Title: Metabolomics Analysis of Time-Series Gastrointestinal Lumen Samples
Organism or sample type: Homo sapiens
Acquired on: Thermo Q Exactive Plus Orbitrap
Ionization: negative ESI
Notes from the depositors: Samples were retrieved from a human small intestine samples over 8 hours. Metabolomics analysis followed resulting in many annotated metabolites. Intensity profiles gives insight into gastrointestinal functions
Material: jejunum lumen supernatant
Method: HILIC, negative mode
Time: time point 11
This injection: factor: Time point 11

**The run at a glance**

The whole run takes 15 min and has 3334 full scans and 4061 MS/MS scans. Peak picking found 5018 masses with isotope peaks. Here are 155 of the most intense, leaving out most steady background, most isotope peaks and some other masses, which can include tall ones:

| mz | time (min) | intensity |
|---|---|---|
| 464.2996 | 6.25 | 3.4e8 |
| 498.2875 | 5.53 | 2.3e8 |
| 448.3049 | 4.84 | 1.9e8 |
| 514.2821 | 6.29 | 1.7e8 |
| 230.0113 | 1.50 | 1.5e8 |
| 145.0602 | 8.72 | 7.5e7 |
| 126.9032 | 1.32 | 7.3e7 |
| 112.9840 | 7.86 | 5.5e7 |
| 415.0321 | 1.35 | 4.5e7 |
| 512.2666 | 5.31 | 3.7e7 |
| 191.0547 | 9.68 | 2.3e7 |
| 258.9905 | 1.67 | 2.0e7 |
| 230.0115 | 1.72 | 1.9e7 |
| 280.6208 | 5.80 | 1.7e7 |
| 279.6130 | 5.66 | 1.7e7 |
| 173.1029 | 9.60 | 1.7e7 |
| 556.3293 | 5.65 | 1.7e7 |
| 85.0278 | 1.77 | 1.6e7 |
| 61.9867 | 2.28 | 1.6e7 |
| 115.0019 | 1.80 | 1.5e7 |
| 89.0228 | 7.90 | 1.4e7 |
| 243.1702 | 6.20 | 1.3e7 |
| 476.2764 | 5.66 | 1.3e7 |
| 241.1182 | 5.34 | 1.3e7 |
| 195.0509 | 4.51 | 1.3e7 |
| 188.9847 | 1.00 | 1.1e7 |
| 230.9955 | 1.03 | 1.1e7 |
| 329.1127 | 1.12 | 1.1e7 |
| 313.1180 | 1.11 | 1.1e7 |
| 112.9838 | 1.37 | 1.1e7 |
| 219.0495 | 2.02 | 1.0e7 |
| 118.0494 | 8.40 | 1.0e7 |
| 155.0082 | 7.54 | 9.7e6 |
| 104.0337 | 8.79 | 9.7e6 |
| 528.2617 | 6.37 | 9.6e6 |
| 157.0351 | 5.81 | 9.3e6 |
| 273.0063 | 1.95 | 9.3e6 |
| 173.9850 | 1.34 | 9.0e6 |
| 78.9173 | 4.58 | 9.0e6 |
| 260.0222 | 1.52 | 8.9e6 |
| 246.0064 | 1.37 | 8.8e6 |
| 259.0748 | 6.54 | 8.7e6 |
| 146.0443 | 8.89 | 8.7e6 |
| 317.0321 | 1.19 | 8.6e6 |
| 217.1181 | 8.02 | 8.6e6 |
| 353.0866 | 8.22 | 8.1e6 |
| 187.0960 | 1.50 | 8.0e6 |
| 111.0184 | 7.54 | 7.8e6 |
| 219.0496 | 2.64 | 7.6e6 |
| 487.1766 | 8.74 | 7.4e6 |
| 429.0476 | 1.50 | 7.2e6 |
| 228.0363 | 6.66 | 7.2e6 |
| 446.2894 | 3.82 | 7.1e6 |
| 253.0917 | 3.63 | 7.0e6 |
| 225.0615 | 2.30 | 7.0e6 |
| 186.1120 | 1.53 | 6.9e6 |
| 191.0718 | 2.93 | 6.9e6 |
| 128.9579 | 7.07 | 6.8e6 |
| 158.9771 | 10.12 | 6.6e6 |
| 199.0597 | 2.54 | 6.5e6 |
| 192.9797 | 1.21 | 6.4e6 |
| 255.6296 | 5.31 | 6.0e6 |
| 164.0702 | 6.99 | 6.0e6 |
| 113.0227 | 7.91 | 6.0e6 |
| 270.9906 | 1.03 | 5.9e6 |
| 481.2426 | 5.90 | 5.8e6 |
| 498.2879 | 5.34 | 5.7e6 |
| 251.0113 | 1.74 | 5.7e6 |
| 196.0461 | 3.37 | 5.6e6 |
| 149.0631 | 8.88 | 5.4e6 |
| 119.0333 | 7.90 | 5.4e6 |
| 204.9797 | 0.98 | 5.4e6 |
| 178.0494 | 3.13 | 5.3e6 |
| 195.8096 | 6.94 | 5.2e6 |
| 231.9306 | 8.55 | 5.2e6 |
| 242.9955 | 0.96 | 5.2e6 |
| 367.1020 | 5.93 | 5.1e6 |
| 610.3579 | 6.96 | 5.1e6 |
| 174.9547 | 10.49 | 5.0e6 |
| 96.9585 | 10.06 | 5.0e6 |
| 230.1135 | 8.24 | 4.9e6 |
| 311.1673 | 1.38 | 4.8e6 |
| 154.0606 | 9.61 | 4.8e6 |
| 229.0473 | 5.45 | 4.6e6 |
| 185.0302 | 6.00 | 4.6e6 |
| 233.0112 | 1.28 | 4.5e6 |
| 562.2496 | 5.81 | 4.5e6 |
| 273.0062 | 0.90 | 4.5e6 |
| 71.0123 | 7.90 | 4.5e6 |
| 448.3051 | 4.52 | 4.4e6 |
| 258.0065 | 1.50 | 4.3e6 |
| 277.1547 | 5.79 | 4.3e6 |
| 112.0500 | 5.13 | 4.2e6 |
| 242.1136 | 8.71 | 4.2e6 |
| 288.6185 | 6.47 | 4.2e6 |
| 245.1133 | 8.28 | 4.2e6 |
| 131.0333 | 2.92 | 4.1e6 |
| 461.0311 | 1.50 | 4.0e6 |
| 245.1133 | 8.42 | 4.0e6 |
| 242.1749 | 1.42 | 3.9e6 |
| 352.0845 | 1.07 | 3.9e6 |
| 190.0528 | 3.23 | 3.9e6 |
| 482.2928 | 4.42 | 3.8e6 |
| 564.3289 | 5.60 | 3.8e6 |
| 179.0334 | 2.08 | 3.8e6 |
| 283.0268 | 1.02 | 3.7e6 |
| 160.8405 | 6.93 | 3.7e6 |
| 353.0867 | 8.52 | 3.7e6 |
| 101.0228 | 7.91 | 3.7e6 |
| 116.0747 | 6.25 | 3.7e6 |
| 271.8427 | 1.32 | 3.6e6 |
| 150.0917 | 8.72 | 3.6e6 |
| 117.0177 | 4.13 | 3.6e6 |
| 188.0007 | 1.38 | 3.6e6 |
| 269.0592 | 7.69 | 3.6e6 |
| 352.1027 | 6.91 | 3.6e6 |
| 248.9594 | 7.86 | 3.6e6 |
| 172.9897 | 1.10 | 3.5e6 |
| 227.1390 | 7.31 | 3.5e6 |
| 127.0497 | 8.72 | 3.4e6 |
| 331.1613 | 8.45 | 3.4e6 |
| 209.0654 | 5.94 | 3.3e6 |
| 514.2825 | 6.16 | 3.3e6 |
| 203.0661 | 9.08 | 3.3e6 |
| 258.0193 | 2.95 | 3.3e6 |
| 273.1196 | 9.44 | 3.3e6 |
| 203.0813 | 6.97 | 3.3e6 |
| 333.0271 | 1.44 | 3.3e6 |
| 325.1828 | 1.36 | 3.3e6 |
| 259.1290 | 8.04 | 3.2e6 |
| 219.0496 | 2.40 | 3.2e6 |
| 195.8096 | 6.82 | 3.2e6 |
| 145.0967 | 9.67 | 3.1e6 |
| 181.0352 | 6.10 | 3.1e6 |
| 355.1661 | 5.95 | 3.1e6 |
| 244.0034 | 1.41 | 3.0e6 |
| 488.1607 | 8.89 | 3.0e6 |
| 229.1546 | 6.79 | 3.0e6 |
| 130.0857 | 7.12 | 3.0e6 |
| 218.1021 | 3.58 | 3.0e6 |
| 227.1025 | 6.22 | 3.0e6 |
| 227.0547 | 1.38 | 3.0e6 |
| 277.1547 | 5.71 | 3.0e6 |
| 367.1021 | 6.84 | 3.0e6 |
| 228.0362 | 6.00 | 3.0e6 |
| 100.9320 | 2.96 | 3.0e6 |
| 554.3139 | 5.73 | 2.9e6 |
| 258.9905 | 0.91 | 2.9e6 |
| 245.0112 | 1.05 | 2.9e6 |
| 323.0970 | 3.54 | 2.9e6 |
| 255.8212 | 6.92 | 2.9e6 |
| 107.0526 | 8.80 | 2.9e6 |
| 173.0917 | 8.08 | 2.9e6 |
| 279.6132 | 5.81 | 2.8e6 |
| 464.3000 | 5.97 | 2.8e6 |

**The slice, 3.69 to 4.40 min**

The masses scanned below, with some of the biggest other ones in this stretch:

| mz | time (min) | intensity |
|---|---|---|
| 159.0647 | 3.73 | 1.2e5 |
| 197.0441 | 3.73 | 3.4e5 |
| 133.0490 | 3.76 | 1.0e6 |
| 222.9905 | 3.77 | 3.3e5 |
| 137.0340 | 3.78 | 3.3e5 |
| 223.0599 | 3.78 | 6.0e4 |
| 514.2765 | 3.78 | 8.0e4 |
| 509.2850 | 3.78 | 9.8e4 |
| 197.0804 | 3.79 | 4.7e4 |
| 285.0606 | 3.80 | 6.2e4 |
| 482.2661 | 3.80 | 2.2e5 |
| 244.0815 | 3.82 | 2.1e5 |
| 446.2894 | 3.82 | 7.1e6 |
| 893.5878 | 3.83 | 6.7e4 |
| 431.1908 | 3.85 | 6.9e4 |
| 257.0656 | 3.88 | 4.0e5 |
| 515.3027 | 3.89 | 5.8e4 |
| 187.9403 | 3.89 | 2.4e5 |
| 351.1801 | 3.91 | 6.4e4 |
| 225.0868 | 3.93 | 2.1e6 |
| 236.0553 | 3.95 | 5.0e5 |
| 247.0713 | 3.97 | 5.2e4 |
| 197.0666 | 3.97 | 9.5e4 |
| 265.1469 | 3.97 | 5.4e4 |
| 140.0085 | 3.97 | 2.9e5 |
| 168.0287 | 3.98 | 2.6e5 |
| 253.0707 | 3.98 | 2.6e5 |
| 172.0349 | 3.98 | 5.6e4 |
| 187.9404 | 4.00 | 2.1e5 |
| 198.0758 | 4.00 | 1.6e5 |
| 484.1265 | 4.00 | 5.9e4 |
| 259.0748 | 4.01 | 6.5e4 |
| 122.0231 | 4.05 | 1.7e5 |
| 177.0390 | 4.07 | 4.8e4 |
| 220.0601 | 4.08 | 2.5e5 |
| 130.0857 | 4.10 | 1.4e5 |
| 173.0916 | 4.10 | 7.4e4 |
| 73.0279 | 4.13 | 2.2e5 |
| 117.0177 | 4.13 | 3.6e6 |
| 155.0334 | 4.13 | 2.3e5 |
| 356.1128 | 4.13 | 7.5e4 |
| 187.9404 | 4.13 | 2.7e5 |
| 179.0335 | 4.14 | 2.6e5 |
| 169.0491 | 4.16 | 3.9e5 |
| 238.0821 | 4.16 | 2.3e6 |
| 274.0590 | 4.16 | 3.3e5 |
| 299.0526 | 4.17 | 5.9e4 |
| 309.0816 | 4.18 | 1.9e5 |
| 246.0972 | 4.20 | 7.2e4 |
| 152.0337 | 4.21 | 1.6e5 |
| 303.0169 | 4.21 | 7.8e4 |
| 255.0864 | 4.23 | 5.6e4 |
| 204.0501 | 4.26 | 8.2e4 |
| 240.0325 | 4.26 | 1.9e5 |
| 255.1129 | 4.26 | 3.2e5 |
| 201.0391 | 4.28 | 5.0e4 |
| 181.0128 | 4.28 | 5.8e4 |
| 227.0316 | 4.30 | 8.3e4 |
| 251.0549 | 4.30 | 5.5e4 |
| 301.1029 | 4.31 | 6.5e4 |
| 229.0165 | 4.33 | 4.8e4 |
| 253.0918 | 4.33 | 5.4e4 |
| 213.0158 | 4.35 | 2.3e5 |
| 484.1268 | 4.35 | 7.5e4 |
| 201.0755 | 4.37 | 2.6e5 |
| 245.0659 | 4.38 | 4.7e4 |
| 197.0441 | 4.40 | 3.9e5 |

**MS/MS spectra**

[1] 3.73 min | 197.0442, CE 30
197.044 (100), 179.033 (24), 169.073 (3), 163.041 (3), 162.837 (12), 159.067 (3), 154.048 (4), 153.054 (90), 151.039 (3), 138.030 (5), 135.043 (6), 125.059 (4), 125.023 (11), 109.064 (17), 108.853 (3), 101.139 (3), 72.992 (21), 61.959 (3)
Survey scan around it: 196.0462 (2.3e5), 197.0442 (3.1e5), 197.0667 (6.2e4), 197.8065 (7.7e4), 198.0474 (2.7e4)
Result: Likely formula C9H10O5 ([M-H]-, ion C9H9O5-).
Fragment ions:
- 197.044: precursor
- 179.033: C9H7O4- loss of H2O
- 153.054: C8H9O3- loss of CO2
- 135.043: C8H7O2- loss of CH2O3
- 125.059: C7H9O2- loss of C2O3
- 125.023: C6H5O3- loss of C3H4O2
- 109.064: C7H9O- loss of C2O4
- 72.992: C2HO3-

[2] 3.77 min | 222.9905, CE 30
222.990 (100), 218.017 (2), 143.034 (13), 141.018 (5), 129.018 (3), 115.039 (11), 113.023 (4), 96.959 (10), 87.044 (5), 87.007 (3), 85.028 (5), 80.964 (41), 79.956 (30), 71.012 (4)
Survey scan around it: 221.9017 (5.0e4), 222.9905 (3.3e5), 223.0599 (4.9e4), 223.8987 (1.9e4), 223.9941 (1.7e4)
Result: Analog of 3-Hydroxy-2-methyl-4-pyrone sulfate (Cc1occc(=O)c1OS(=O)(=O)O); mass difference +18.0106, +H2O. (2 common, 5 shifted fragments) Ion formula C6H7O7S-. The scaffold is a hypothesis.
Fragment ions:
- 222.990: precursor
- 143.034: C6H7O4- loss of SO3
- 115.039: C5H7O3-
- 113.023: C5H5O3-
- 87.044: C4H7O2-
- 87.007: C3H3O3-
- 80.964: HO3S-

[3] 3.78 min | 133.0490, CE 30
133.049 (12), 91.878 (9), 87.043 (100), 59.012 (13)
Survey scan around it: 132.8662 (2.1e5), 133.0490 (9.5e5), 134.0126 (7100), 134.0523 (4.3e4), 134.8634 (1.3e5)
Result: Ion formula probably C5H9O4-.
Fragment ions:
- 133.049: precursor
- 87.043: C4H7O2- loss of CH2O2
- 59.012: C2H3O2- loss of C3H6O2

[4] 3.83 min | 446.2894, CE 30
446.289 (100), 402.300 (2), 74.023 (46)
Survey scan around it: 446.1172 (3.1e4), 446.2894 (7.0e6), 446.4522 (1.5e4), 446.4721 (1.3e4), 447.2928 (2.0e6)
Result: Likely formula C26H41NO5 ([M-H]-, ion C26H40NO5-).
Fragment ions:
- 446.289: precursor
- 402.300: C25H40NO3- loss of CO2
- 74.023: C2H4NO2-
Possible structures for C26H41NO5 [M-H]- (probability):
- 7-oxo-glycolithocholate, CC(CCC(=O)NCC(=O)O)C1CCC2C3C(=O)CC4CC(O)CCC4(C)C3CCC12C (20%)
- CC(CCC(=O)NCC(=O)O)C1CCC2C3CCC4CC(=O)CCC4(C)C3CC(O)C12C (in silico) (5%)
- something else (75%)

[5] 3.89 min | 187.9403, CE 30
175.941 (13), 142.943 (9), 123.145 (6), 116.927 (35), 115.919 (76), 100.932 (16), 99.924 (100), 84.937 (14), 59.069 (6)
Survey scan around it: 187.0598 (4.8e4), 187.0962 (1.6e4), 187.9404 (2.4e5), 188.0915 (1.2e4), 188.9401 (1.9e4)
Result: Reads as inorganic or metal-containing ion.

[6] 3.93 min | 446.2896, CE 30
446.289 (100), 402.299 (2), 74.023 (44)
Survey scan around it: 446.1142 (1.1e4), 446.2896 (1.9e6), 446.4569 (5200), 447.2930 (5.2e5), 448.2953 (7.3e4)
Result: Ion formula probably C26H40NO5-.
Fragment ions:
- 446.289: precursor
- 402.299: C25H40NO3- loss of CO2
- 74.023: C2H4NO2-
Possible structures for C26H41NO5 [M-H]- (probability):
- 7-oxo-glycolithocholate, CC(CCC(=O)NCC(=O)O)C1CCC2C3C(=O)CC4CC(O)CCC4(C)C3CCC12C (21%)
- CC(CCC(=O)NCC(=O)O)C1CCC2C3CCC4CC(=O)CCC4(C)C3CC(O)C12C (in silico) (4%)
- something else (75%)

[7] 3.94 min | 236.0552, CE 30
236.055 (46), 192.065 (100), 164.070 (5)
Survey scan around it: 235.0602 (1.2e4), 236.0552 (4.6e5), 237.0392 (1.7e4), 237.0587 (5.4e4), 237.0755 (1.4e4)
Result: Likely formula C11H11NO5 ([M-H]-, ion C11H10NO5-).
Fragment ions:
- 236.055: precursor
- 192.065: C10H10NO3- loss of CO2
- 164.070: C9H10NO2- loss of C2O3
Possible structures for C11H11NO5 [M-H]- (probability):
- O=C(CN1C(=O)CCC1C(=O)O)c1ccco1 (28%)
- 1-(furan-2-carbonyl)-5-oxopiperidine-2-carboxylic acid, O=C1CCC(C(=O)O)N(C(=O)c2ccco2)C1 (6%)
- something else (66%)

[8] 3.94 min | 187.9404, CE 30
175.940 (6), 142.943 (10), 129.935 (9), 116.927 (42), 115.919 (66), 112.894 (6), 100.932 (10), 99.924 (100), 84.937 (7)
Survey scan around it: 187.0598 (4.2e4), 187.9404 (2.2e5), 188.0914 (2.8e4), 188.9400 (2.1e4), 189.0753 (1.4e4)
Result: Reads as inorganic or metal-containing ion.

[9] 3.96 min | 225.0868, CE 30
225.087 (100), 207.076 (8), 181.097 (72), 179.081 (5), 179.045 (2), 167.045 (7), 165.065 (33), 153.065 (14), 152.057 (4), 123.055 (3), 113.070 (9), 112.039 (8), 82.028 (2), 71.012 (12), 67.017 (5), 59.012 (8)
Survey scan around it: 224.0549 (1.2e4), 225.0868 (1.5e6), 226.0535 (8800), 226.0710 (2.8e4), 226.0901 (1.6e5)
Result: The ion is C10H13N2O4-. Class: Carboxylic acids and derivatives.
Fragment ions:
- 225.087: precursor
- 207.076: C10H11N2O3- loss of H2O
- 181.097: C9H13N2O2- loss of CO2
- 179.081: C9H11N2O2- loss of CH2O2
- 167.045: C7H7N2O3- loss of C3H6O
- 165.065: C8H9N2O2- loss of C2H4O2
- 153.065: C7H9N2O2- loss of C3H4O2
- 123.055: C6H7N2O-
- 113.070: C5H9N2O-
- 112.039: C5H6NO2-
- 71.012: C3H3O2-
- 67.017: C4H3O-
- 59.012: C2H3O2-

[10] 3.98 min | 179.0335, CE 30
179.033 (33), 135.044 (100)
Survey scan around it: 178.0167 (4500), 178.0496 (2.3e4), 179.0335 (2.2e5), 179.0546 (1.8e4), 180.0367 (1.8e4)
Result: Likely formula C9H8O4 ([M-H]-, ion C9H7O4-). A better scan would help confirm this.
Fragment ions:
- 179.033: precursor
- 135.044: C8H7O2- loss of CO2
Possible structures for C9H8O4 [M-H]- (probability):
- Caffeic acid, O=C(O)C=Cc1ccc(O)c(O)c1 (28%)
- 2,3-Dihydroxycinnamic acid, O=C(O)C=Cc1cccc(O)c1O (5%)
- COC(=O)c1ccc(C(=O)O)cc1 (5%)
- something else (62%)

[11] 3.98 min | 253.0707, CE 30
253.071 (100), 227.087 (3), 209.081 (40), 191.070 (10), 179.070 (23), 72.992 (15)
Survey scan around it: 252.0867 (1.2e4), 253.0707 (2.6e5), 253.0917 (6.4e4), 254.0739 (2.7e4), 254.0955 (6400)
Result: The ion is C12H13O6-.
Fragment ions:
- 253.071: precursor
- 209.081: C11H13O4- loss of CO2
- 191.070: C11H11O3- loss of CH2O3
- 179.070: C10H11O3- loss of C2H2O3
- 72.992: C2HO3-

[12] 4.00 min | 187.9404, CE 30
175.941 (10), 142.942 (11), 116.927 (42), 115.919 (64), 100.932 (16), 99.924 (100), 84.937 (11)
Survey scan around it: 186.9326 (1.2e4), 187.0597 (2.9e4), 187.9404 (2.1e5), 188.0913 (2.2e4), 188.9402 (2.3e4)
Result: Reads as inorganic or metal-containing ion.

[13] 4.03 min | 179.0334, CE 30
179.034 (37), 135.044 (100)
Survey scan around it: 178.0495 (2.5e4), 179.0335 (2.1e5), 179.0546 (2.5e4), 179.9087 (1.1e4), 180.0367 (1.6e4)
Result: Likely formula C9H8O4 ([M-H]-, ion C9H7O4-).
Fragment ions:
- 179.034: precursor
- 135.044: C8H7O2- loss of CO2
Possible structures for C9H8O4 [M-H]- (probability):
- Caffeic acid, O=C(O)C=Cc1ccc(O)c(O)c1 (34%)
- 2,3-Dihydroxycinnamic acid, O=C(O)C=Cc1cccc(O)c1O (6%)
- COC(=O)c1ccc(C(=O)O)cc1 (6%)
- something else (54%)

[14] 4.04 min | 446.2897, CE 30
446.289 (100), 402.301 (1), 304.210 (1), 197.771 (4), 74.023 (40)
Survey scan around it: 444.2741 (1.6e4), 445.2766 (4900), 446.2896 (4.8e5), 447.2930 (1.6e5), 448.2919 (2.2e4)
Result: Ion formula probably C26H40NO5-.
Fragment ions:
- 446.289: precursor
- 74.023: C2H4NO2-
Possible structures for C26H41NO5 [M-H]- (probability):
- 7-oxo-glycolithocholate, CC(CCC(=O)NCC(=O)O)C1CCC2C3C(=O)CC4CC(O)CCC4(C)C3CCC12C (21%)
- CC(CCC(=O)NCC(=O)O)C1CCC2C3CCC4CC(=O)CCC4(C)C3CC(O)C12C (in silico) (4%)
- something else (75%)

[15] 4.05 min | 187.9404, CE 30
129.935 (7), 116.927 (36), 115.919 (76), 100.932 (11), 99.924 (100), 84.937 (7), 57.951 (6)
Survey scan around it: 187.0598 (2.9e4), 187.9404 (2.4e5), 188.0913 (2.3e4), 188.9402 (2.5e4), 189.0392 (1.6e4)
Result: Reads as inorganic or metal-containing ion.

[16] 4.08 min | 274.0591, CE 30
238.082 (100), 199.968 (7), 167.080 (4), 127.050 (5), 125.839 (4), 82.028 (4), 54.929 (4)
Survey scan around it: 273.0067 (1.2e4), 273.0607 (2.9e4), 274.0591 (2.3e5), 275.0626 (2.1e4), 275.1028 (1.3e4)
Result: [M+Cl]- of C10H13N3O4; a weak lead is N-(2,6-dioxopiperidin-3-yl)-5-oxopyrrolidine-2-carboxamide, O=C1CCC(NC(=O)C2CCC(=O)N2)C(=O)N1 or something close to it.
Fragment ions:
- 238.082: C10H12N3O4- loss of HCl
- 127.050: C5H7N2O2-
- 82.028: C4H4NO-

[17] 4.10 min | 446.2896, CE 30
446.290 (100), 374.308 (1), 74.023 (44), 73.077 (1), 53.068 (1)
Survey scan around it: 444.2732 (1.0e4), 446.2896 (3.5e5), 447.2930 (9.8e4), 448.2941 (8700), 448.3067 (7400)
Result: Likely formula C26H41NO5 ([M-H]-, ion C26H40NO5-).
Fragment ions:
- 446.290: precursor
- 74.023: C2H4NO2-
Possible structures for C26H41NO5 [M-H]- (probability):
- 7-oxo-glycolithocholate, CC(CCC(=O)NCC(=O)O)C1CCC2C3C(=O)CC4CC(O)CCC4(C)C3CCC12C (47%)
- something else (53%)

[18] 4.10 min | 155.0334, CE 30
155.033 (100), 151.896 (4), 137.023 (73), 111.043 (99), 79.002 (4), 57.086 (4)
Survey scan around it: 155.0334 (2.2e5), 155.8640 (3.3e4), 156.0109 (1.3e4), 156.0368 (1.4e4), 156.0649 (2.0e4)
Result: Ion formula probably C7H7O4-.
Fragment ions:
- 155.033: precursor
- 137.023: C7H5O3- loss of H2O
- 111.043: C6H7O2- loss of CO2
Possible structures for C7H8O4 [M-H]- (probability):
- 4,5-dihydroxycyclohexa-1,5-diene-1-carboxylic acid, O=C(O)C1=CCC(O)C(O)=C1 (13%)
- 4-carboxymethyl-3-methylbut-2-en-1,4-olide, CC1=CC(=O)OC1CC(=O)O (7%)
- O=C(O)C1=CC=CC(O)C1O (7%)
- 3-oxo-2-oxabicyclo[2.2.1]heptane-5-carboxylic acid, O=C(O)C1CC2CC1C(=O)O2 (3%)
- something else (70%)

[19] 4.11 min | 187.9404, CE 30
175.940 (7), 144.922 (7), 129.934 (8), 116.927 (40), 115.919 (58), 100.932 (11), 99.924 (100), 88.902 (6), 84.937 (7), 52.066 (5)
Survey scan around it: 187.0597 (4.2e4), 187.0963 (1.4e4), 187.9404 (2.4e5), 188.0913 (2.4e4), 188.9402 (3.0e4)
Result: Reads as inorganic or metal-containing ion.

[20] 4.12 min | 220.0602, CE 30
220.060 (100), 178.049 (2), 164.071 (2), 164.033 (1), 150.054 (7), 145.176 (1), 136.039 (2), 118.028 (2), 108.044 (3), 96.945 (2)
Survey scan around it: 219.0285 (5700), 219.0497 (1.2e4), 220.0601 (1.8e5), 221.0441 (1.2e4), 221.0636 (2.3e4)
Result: Likely formula C11H11NO4 ([M-H]-, ion C11H10NO4-).
Fragment ions:
- 220.060: precursor
- 178.049: C9H8NO3- loss of C2H2O
- 164.071: C9H10NO2- loss of C2O2
- 164.033: C8H6NO3- loss of C3H4O
- 150.054: C8H8NO2- loss of C3H2O2
- 136.039: C7H6NO2- loss of C4H4O2
- 118.028: C7H4NO-
- 108.044: C6H6NO-

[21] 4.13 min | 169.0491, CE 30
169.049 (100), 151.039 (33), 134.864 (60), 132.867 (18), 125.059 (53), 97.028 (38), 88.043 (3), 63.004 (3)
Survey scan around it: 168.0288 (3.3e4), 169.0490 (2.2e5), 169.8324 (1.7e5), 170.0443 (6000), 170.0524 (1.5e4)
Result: Likely formula C8H10O4 ([M-H]-, ion C8H9O4-).
Fragment ions:
- 169.049: precursor
- 151.039: C8H7O3- loss of H2O
- 125.059: C7H9O2- loss of CO2
- 97.028: C5H5O2- loss of C3H4O2
Possible structures for C8H10O4 [M-H]- (probability):
- cyclohex-4-ene-1,2-dicarboxylic acid, O=C(O)C1CC=CCC1C(=O)O (8%)
- Ficifuranone B, CC1=C(CCC(=O)O)COC1=O (6%)
- something else (86%)

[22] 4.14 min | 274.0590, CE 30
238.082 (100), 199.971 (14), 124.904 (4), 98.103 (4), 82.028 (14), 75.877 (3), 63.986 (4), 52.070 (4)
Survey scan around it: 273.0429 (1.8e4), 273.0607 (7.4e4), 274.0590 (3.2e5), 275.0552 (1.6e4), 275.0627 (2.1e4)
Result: [M+Cl]- of C10H13N3O4; a weak lead is N-(2,6-dioxopiperidin-3-yl)-5-oxopyrrolidine-2-carboxamide, O=C1CCC(NC(=O)C2CCC(=O)N2)C(=O)N1 or something close to it. Class: Carboxylic acids and derivatives.
Fragment ions:
- 238.082: C10H12N3O4- loss of HCl
- 82.028: C4H4NO-

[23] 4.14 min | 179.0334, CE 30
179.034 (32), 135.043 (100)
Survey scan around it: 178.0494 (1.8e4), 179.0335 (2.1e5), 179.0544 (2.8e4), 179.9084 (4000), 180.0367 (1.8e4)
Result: Likely formula C9H8O4 ([M-H]-, ion C9H7O4-).
Fragment ions:
- 179.034: precursor
- 135.043: C8H7O2- loss of CO2
Possible structures for C9H8O4 [M-H]- (probability):
- Caffeic acid, O=C(O)C=Cc1ccc(O)c(O)c1 (34%)
- 2,3-Dihydroxycinnamic acid, O=C(O)C=Cc1cccc(O)c1O (4%)
- something else (62%)

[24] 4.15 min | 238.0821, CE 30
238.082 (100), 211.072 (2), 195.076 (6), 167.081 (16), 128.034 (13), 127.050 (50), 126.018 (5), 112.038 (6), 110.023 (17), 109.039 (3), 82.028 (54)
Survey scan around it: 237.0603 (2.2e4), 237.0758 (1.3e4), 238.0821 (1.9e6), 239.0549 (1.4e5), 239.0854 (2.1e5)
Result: Comes out with scan 16, and the two masses fit one molecule, C10H13N3O4, as [M+Cl]- there and [M-H]- here. That would make the ion C10H12N3O4-.
Fragment ions:
- 238.082: precursor
- 195.076: C9H11N2O3- loss of HNCO
- 167.081: C8H11N2O2- loss of C2HNO2
- 128.034: C5H6NO3-
- 127.050: C5H7N2O2-
- 126.018: C5H4NO3-
- 112.038: C5H6NO2-
- 110.023: C5H4NO2-
- 109.039: C5H5N2O-
- 82.028: C4H4NO-

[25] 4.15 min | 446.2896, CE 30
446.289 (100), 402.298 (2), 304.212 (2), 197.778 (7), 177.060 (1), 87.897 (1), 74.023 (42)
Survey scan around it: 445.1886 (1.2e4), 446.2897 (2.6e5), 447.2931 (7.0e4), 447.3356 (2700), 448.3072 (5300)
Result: Likely formula C26H41NO5 ([M-H]-, ion C26H40NO5-).
Fragment ions:
- 446.289: precursor
- 402.298: C25H40NO3- loss of CO2
- 304.212: C15H30NO5-
- 74.023: C2H4NO2-

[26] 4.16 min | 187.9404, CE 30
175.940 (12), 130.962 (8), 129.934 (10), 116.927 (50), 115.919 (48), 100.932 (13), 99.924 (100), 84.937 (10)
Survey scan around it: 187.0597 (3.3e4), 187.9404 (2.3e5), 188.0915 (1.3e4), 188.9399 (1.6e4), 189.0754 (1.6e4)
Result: Reads as inorganic or metal-containing ion.

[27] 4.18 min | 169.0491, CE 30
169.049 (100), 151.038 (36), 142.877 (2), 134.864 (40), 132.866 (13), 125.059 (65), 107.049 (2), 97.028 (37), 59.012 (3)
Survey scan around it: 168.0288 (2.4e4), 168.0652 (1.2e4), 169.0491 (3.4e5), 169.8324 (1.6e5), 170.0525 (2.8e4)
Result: Likely formula C8H10O4 ([M-H]-, ion C8H9O4-).
Fragment ions:
- 169.049: precursor
- 151.038: C8H7O3- loss of H2O
- 125.059: C7H9O2- loss of CO2
- 97.028: C5H5O2- loss of C3H4O2
- 59.012: C2H3O2-
Possible structures for C8H10O4 [M-H]- (probability):
- cyclohex-4-ene-1,2-dicarboxylic acid, O=C(O)C1CC=CCC1C(=O)O (27%)
- Ficifuranone B, CC1=C(CCC(=O)O)COC1=O (4%)
- something else (69%)

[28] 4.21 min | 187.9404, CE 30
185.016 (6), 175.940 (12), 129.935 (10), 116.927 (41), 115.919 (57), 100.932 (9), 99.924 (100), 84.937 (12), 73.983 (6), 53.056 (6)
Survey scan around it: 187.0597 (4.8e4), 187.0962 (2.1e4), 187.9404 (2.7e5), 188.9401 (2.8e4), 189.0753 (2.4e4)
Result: Reads as inorganic or metal-containing ion.

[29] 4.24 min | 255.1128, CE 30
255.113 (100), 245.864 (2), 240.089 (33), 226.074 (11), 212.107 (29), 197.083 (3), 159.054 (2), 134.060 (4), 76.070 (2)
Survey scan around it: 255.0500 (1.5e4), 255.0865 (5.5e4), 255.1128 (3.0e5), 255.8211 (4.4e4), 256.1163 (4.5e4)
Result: Likely formula C15H16N2O2 ([M-H]-, ion C15H15N2O2-).
Fragment ions:
- 255.113: precursor
- 240.089: C14H12N2O2-•
- 226.074: C13H10N2O2-•
- 212.107: C14H14NO- loss of HNCO
- 159.054: C9H7N2O- loss of C6H8O
- 134.060: C8H8NO-

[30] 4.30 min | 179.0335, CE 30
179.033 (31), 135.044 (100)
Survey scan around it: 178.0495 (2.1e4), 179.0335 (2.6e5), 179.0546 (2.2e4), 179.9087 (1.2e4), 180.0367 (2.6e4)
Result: Likely formula C9H8O4 ([M-H]-, ion C9H7O4-).
Fragment ions:
- 179.033: precursor
- 135.044: C8H7O2- loss of CO2
Possible structures for C9H8O4 [M-H]- (probability):
- Caffeic acid, O=C(O)C=Cc1ccc(O)c(O)c1 (34%)
- 2,3-Dihydroxycinnamic acid, O=C(O)C=Cc1cccc(O)c1O (7%)
- COC(=O)c1ccc(C(=O)O)cc1 (6%)
- something else (53%)

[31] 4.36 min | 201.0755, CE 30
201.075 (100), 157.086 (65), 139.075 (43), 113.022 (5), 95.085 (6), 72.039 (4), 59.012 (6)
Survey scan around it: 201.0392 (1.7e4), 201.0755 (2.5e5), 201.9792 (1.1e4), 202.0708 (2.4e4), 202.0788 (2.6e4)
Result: Likely formula C9H14O5 ([M-H]-, ion C9H13O5-).
Fragment ions:
- 201.075: precursor
- 157.086: C8H13O3- loss of CO2
- 139.075: C8H11O2- loss of CH2O3
- 113.022: C5H5O3- loss of C4H8O2
- 95.085: C7H11-
- 59.012: C2H3O2-

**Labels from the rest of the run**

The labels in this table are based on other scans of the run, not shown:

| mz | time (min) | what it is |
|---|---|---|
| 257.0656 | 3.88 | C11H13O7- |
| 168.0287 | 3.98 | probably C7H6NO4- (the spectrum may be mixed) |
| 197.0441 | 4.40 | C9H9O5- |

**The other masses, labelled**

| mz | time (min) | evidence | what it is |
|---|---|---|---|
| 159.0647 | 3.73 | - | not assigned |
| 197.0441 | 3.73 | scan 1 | probably C9H10O5 [M-H]- |
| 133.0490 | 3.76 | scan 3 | tentatively C5H9O4- |
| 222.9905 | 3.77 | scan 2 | C6H7O7S- |
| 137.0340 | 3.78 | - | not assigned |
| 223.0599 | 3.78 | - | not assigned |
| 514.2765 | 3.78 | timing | probably [M-H+HCOONa]- of the molecule that gives 446.2894 (C26H41NO5) |
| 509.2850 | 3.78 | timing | probably [M+NO3]- of the molecule that gives 446.2894 (C26H41NO5) |
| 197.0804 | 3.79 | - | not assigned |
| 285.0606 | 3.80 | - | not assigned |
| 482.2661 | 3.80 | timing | probably [M+Cl]- of the molecule that gives 446.2894 (C26H41NO5) |
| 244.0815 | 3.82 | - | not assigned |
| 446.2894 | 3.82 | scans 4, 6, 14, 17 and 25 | probably C26H41NO5 [M-H]- |
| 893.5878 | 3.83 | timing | probably [2M-H]- of the molecule that gives 446.2894 (C26H41NO5) |
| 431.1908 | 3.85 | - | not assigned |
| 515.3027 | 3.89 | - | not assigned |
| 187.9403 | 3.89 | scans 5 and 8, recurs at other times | probably an inorganic or metal-containing ion (perhaps background, or a peak's tail) |
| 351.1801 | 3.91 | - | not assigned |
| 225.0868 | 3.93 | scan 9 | C10H13N2O4- |
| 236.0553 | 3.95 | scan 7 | probably C11H11NO5 [M-H]- |
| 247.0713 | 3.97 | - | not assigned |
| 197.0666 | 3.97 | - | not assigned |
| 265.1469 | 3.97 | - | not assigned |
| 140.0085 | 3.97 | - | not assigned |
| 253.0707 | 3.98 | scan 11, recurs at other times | C12H13O6- (perhaps background, or a peak's tail) |
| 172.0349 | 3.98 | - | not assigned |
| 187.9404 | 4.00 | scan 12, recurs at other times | probably an inorganic or metal-containing ion (perhaps background, or a peak's tail) |
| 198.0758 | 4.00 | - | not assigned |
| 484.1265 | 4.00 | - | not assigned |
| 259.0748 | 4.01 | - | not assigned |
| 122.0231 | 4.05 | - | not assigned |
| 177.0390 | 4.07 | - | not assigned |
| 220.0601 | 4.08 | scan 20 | probably C11H11NO4 [M-H]- |
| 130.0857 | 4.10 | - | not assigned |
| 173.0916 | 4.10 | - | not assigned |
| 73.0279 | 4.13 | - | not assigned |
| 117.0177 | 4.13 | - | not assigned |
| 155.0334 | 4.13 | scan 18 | tentatively C7H7O4- |
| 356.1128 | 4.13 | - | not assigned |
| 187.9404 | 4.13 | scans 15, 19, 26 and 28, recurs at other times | probably an inorganic or metal-containing ion (perhaps background, or a peak's tail) |
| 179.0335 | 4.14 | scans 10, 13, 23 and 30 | probably C9H8O4 [M-H]- |
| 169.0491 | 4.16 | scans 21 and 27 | probably C8H10O4 [M-H]- |
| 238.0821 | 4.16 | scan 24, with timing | probably [M-H]- of the molecule that gives 274.0590 (C10H13N3O4) |
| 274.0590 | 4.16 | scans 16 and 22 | tentatively N-(2,6-dioxopiperidin-3-yl)-5-oxopyrrolidine-2-carboxamide or an isomer, C10H13N3O4 [M+Cl]- |
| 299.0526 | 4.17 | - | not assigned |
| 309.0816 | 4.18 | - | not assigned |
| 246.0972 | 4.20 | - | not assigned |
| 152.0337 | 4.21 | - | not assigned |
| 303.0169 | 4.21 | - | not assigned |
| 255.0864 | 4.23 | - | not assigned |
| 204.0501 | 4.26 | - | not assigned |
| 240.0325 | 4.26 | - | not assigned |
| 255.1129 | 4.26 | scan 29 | probably C15H16N2O2 [M-H]- |
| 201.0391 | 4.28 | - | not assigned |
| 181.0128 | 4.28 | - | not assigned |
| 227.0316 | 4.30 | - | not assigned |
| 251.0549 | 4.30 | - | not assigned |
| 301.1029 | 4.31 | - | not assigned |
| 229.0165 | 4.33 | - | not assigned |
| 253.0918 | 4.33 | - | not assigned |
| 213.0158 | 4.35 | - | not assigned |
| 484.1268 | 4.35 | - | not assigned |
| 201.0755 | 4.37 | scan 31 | probably C9H14O5 [M-H]- |
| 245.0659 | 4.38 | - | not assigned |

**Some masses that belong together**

- At 3.82 min, 5 masses probably come from one molecule, C26H41NO5: 446.2894 [M-H]-, 482.2661 [M+Cl]-, 509.2850 [M+NO3]-, 514.2765 [M-H+HCOONa]- and 893.5878 [2M-H]-.
- At 4.16 min, 2 masses probably come from one molecule, tentatively N-(2,6-dioxopiperidin-3-yl)-5-oxopyrrolidine-2-carboxamide or an isomer (C10H13N3O4): 274.0590 [M+Cl]- and 238.0821 [M-H]-.